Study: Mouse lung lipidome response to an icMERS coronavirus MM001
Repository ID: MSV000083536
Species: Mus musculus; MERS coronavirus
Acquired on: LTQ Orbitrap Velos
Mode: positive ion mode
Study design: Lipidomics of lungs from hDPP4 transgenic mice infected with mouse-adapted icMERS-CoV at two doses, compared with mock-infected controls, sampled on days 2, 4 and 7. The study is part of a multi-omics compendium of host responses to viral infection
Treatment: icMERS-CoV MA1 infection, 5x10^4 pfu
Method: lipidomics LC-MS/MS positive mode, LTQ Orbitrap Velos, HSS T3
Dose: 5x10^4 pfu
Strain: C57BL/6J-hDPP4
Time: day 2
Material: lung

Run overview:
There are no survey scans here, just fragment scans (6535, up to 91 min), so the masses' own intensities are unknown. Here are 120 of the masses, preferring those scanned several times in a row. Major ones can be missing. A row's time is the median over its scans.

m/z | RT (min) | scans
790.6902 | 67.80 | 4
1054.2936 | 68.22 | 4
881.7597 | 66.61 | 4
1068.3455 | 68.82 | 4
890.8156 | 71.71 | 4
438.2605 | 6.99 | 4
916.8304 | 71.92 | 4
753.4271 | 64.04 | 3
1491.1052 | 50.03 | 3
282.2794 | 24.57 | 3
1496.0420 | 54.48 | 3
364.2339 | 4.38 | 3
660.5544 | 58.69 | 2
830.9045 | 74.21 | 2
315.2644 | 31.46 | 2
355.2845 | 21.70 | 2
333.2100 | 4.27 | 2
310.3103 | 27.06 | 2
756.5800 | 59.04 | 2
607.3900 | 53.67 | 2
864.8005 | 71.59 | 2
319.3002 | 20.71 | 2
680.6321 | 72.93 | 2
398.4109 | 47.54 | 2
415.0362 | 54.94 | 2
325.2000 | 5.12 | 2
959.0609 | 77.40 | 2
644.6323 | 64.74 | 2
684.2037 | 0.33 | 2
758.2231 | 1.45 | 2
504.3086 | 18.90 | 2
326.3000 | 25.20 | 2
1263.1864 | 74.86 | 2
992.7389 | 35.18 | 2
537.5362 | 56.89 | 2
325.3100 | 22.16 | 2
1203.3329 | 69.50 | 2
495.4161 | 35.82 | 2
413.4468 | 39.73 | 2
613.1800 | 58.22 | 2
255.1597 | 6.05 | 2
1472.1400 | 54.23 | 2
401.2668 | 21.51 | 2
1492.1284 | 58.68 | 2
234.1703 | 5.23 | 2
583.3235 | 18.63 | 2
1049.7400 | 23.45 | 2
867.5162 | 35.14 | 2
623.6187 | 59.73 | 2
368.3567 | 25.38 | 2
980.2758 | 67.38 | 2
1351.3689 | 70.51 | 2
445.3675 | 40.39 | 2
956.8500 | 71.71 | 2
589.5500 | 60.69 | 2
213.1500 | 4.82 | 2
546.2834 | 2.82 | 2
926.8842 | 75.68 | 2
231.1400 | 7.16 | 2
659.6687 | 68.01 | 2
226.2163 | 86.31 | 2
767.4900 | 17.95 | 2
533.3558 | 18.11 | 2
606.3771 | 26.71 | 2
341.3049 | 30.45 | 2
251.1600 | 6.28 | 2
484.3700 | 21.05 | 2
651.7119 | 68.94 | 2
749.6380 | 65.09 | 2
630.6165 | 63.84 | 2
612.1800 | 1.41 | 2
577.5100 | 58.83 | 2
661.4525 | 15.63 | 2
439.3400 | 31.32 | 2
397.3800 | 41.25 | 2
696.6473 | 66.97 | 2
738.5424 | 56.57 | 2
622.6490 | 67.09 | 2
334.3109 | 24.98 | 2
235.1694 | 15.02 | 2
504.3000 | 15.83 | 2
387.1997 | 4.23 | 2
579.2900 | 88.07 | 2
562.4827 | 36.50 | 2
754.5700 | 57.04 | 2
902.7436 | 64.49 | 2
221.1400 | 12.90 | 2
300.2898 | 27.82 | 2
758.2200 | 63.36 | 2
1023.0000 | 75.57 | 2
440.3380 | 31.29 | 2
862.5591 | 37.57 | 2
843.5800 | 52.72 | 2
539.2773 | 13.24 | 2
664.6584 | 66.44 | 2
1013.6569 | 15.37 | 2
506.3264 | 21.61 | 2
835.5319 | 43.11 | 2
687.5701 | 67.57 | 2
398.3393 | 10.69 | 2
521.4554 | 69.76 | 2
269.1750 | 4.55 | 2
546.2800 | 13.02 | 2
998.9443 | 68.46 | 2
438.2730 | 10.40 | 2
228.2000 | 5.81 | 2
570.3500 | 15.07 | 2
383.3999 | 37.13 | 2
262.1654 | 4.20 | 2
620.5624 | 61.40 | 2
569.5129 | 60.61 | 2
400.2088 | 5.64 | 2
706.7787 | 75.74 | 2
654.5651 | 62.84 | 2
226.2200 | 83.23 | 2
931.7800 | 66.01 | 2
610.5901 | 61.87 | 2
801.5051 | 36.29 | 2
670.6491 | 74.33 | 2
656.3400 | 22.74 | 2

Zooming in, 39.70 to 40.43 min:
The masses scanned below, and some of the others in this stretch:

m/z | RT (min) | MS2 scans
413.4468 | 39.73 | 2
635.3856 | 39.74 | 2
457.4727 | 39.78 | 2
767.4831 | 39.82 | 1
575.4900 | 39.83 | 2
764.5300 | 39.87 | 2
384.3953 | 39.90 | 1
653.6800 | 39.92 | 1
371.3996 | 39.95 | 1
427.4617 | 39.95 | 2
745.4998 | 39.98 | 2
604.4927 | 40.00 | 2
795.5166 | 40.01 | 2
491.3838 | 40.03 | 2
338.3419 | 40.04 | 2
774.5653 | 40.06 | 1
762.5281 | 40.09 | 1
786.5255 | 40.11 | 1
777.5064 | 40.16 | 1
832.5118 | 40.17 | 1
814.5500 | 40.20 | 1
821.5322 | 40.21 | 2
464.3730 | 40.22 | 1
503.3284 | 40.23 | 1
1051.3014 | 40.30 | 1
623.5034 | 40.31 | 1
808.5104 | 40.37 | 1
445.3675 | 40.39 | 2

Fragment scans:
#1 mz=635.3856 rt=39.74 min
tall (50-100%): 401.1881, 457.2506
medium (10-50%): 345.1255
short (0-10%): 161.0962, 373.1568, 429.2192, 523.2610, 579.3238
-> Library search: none. Formula candidates: C39H56O5P+ 0.13.

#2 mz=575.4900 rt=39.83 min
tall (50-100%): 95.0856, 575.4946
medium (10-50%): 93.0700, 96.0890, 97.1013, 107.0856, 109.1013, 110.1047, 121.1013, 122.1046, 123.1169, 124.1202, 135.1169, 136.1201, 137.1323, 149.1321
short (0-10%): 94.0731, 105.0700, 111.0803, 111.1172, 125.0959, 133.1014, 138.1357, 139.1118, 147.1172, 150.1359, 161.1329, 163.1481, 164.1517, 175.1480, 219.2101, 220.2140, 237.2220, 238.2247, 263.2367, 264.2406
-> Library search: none. Formula: undetermined. Low-mass fragments fit 163.1481 C12H19+, 161.1329 C12H17+, 147.1172 C11H15+, 137.1323 C10H17+, 135.1169 C10H15+, 133.1014 C10H13+, 123.1169 C9H15+, 121.1013 C9H13+, 111.1172 C8H15+, 109.1013 C8H13+, 107.0856 C8H11+, 105.0700 C8H9+, 97.1013 C7H13+, 95.0856 C7H11+, 93.0700 C7H9+.

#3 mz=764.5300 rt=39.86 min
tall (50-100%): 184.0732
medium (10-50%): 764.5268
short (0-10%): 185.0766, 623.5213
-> Best ion formula, uncertain: C43H75NO8P+.
Peak assignments:
764.5268 C43H75NO8P+ (precursor)
184.0732 C5H15NO4P+

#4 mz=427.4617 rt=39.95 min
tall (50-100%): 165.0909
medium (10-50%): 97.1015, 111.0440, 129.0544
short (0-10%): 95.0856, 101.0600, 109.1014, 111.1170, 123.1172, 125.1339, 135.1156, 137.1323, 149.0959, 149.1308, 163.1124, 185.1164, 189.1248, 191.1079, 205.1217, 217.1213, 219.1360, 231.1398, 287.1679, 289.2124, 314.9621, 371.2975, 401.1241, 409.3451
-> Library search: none. Formula: undetermined. Low-mass fragments fit 137.1323 C10H17+, 123.1172 C9H15+, 111.1170 C8H15+, 109.1014 C8H13+, 97.1015 C7H13+, 95.0856 C7H11+.

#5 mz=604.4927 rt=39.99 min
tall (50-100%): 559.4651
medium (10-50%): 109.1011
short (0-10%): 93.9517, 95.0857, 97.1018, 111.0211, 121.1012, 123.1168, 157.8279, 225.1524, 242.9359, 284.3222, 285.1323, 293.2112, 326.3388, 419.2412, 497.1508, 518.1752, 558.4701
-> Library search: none. Formula: undetermined. Low-mass fragments fit 123.1168 C9H15+, 121.1012 C9H13+, 109.1011 C8H13+, 97.1018 C7H13+, 95.0857 C7H11+.

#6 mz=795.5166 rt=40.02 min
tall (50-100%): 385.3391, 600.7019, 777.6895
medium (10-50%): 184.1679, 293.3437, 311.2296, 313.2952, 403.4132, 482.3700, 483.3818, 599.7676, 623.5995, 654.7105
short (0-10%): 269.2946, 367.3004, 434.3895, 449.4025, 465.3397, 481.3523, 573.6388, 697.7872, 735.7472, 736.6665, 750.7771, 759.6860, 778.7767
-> Ion formula C44H76O10P+; adduct and structure open. A better scan would help confirm this. Much of the strong signal is not assigned to this ion.

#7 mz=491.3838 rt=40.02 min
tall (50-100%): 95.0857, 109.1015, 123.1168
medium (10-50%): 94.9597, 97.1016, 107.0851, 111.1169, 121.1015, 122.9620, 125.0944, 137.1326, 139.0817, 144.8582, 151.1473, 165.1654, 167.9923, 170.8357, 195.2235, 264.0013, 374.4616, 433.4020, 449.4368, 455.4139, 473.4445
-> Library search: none. Formula candidates: C29H51N2O4+ 0.27. Low-mass fragments fit 137.1326 C10H17+, 123.1168 C9H15+, 121.1015 C9H13+, 111.1169 C8H15+, 109.1015 C8H13+, 97.1016 C7H13+, 95.0857 C7H11+.

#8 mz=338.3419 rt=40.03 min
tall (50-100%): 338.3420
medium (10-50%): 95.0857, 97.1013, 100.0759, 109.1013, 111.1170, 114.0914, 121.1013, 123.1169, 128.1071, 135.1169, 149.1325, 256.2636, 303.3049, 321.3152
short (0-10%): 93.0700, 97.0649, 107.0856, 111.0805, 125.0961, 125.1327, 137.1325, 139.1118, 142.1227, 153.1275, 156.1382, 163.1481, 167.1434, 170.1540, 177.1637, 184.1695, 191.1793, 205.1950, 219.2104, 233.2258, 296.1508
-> Likely formula C22H43NO ([M+H]+, ion C22H44NO+).
Peak assignments:
338.3420 C22H44NO+ (precursor)
321.3152 C22H41O+ (loss of NH3)
303.3049 C22H39+ (loss of H2O + NH3)
256.2636 C16H34NO+ (loss of C6H10)
184.1695 C11H22NO+
177.1637 C13H21+
170.1540 C10H20NO+
167.1434 C11H19O+
163.1481 C12H19+
156.1382 C9H18NO+
153.1275 C10H17O+
149.1325 C11H17+
142.1227 C8H16NO+
139.1118 C9H15O+
137.1325 C10H17+
135.1169 C10H15+
128.1071 C7H14NO+
125.1327 C9H17+
125.0961 C8H13O+
123.1169 C9H15+
121.1013 C9H13+
114.0914 C6H12NO+
111.1170 C8H15+
111.0805 C7H11O+
109.1013 C8H13+
107.0856 C8H11+
100.0759 C5H10NO+
97.1013 C7H13+
97.0649 C6H9O+
95.0857 C7H11+
93.0700 C7H9+

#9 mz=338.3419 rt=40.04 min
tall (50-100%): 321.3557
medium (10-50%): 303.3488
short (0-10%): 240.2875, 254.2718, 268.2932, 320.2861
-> Ion formula C22H44NO+; adduct and structure open. A better scan would help confirm this. Much of the strong signal is not assigned to this ion.

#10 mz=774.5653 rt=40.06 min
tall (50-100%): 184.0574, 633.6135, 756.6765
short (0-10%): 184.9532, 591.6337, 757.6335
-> Best ion formula, uncertain: C42H81NO9P+.

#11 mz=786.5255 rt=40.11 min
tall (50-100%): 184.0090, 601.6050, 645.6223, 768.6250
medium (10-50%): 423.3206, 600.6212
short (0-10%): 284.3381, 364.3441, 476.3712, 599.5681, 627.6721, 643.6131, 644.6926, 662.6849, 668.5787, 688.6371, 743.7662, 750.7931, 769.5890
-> Best ion formula, uncertain: C42H77NO10P+. Much of the strong signal is not assigned to this ion.

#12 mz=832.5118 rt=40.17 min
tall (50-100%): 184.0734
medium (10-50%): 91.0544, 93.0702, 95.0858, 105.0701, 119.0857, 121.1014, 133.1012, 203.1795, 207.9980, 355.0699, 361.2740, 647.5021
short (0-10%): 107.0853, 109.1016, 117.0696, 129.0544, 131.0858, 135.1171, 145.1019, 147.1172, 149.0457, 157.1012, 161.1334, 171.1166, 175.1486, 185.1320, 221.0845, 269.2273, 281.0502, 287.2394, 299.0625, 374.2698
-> [M+H]+ of PS 40:8, C46H74NO10P (rule-based lipid annotation).
Peak assignments:
374.2698 C23H36NO3+
361.2740 C23H37O3+
287.2394 C20H31O+
269.2273 C20H29+
203.1795 C15H23+
185.1320 C14H17+
175.1486 C13H19+
171.1166 C13H15+
161.1334 C12H17+
157.1012 C12H13+
149.0457 C5H9O5+
147.1172 C11H15+
145.1019 C11H13+
135.1171 C10H15+
133.1012 C10H13+
131.0858 C10H11+
129.0544 C6H9O3+
121.1014 C9H13+
119.0857 C9H11+
117.0696 C9H9+
109.1016 C8H13+
107.0853 C8H11+
105.0701 C8H9+
95.0858 C7H11+
93.0702 C7H9+
91.0544 C7H7+

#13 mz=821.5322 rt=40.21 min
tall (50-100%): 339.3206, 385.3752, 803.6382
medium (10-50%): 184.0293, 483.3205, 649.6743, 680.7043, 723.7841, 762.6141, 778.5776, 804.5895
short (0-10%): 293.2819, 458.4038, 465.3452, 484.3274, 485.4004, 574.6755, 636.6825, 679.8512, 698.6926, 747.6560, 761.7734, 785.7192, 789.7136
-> Best ion formula, uncertain: C46H78O10P+. A better scan would help confirm this. Much of the strong signal is not assigned to this ion.

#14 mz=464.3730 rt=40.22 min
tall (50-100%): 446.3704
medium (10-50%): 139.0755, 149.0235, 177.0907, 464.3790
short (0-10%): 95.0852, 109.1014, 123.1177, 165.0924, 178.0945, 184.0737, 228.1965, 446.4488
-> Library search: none. Formula: undetermined. Low-mass fragments fit 123.1177 C9H15+, 109.1014 C8H13+.

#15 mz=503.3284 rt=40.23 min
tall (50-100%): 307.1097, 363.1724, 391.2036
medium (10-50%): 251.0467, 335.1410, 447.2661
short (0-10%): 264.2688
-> Tentatively bis(2,4-ditert-butylphenyl) ethyl phosphate, CCOP(=O)(Oc1ccc(C(C)(C)C)cc1C(C)(C)C)Oc1ccc(C(C)(C)C)cc1C(C)(C)C (C30H47O4P, [M+H]+).
Peak assignments:
447.2661 C26H40O4P+ (loss of C4H8)
391.2036 C22H32O4P+
363.1724 C20H28O4P+
335.1410 C18H24O4P+
307.1097 C16H20O4P+
251.0467 C12H12O4P+
Ranked candidates for C30H47O4P [M+H]+:
bis(2,4-ditert-butylphenyl) ethyl phosphate, CCOP(=O)(Oc1ccc(C(C)(C)C)cc1C(C)(C)C)Oc1ccc(C(C)(C)C)cc1C(C)(C)C: 0.65
not listed: 0.35

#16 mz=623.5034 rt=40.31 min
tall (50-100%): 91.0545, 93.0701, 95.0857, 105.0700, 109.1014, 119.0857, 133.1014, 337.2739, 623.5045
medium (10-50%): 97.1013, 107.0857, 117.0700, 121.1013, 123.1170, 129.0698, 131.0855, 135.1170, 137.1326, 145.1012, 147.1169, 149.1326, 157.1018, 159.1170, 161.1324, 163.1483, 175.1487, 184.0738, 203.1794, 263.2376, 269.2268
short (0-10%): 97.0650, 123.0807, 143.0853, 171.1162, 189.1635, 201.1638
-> Ion formula C41H67O4+; adduct and structure open. Likely class: Glycerolipids.
Peak assignments:
623.5045 C41H67O4+ (precursor)
337.2739 C21H37O3+
269.2268 C20H29+
263.2376 C18H31O+
203.1794 C15H23+
201.1638 C15H21+
189.1635 C14H21+
175.1487 C13H19+
171.1162 C13H15+
163.1483 C12H19+
161.1324 C12H17+
159.1170 C12H15+
157.1018 C12H13+
149.1326 C11H17+
147.1169 C11H15+
145.1012 C11H13+
143.0853 C11H11+
137.1326 C10H17+
135.1170 C10H15+
133.1014 C10H13+
131.0855 C10H11+
129.0698 C10H9+
123.1170 C9H15+
123.0807 C8H11O+
121.1013 C9H13+
119.0857 C9H11+
117.0700 C9H9+
109.1014 C8H13+
107.0857 C8H11+
105.0700 C8H9+
97.1013 C7H13+
97.0650 C6H9O+
95.0857 C7H11+
93.0701 C7H9+
91.0545 C7H7+

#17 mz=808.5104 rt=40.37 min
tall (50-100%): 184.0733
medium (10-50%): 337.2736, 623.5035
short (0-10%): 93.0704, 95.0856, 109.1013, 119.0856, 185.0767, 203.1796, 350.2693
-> phosphatidylserine; PS 38:6; C44H74NO10P; [M+H]+.
Peak assignments:
350.2693 C21H36NO3+
337.2736 C21H37O3+
203.1796 C15H23+
119.0856 C9H11+
109.1013 C8H13+
95.0856 C7H11+
93.0704 C7H9+

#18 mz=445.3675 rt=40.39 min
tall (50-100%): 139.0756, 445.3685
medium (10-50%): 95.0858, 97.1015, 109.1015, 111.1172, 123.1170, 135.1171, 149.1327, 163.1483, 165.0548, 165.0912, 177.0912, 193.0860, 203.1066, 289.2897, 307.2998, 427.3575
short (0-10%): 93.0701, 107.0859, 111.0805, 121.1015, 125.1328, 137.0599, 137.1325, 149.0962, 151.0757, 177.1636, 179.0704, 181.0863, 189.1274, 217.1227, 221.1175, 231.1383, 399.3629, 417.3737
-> Ion formula C29H49O3+; adduct and structure open.
Peak assignments:
445.3685 C29H49O3+ (precursor)
427.3575 C29H47O2+ (loss of H2O)
417.3737 C28H49O2+ (loss of CO)
399.3629 C28H47O+ (loss of CH2O2)
307.2998 C21H39O+
289.2897 C21H37+
231.1383 C15H19O2+
221.1175 C13H17O3+
217.1227 C14H17O2+
203.1066 C13H15O2+
193.0860 C11H13O3+
189.1274 C13H17O+
181.0863 C10H13O3+
179.0704 C10H11O3+
177.1636 C13H21+
177.0912 C11H13O2+
165.0912 C10H13O2+
165.0548 C9H9O3+
163.1483 C12H19+
151.0757 C9H11O2+
149.1327 C11H17+
149.0962 C10H13O+
139.0756 C8H11O2+
137.1325 C10H17+
137.0599 C8H9O2+
135.1171 C10H15+
125.1328 C9H17+
123.1170 C9H15+
121.1015 C9H13+
111.1172 C8H15+
111.0805 C7H11O+
109.1015 C8H13+
107.0859 C8H11+
97.1015 C7H13+
95.0858 C7H11+
93.0701 C7H9+

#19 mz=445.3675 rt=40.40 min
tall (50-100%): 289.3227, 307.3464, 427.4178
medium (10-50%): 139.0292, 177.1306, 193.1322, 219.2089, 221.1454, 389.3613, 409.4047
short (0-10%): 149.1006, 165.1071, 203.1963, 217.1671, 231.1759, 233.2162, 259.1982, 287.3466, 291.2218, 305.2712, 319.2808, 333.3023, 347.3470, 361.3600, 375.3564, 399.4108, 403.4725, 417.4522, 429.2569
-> Best ion formula, uncertain: C29H49O3+. A better scan would help confirm this. Much of the strong signal is not assigned to this ion.

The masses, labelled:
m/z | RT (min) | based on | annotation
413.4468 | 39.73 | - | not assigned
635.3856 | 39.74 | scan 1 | not assigned
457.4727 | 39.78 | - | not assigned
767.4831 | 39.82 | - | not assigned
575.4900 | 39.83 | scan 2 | not assigned
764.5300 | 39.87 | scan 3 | tentatively C43H75NO8P+
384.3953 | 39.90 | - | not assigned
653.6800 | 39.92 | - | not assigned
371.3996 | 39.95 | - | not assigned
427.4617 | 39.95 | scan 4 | not assigned
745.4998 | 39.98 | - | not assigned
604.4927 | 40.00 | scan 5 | not assigned
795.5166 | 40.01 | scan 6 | probably C44H76O10P+ (the spectrum may be mixed)
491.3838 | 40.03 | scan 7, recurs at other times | not assigned (perhaps background, or a peak's tail)
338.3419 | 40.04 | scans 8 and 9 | probably C22H43NO [M+H]+
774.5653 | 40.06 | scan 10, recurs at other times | tentatively C42H81NO9P+ (perhaps background, or a peak's tail)
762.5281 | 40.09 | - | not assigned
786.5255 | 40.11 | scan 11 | tentatively C42H77NO10P+ (the spectrum may be mixed)
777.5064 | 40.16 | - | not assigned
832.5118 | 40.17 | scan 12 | PS 40:8, C46H74NO10P [M+H]+
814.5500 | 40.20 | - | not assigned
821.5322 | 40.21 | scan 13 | tentatively C46H78O10P+ (the spectrum may be mixed)
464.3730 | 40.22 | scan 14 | not assigned
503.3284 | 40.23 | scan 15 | tentatively bis(2,4-ditert-butylphenyl) ethyl phosphate, C30H47O4P [M+H]+, usually a lab contaminant
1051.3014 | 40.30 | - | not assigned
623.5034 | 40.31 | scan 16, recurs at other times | C41H67O4+ (perhaps background, or a peak's tail)
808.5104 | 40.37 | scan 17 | PS 38:6, C44H74NO10P [M+H]+
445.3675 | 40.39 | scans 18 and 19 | C29H49O3+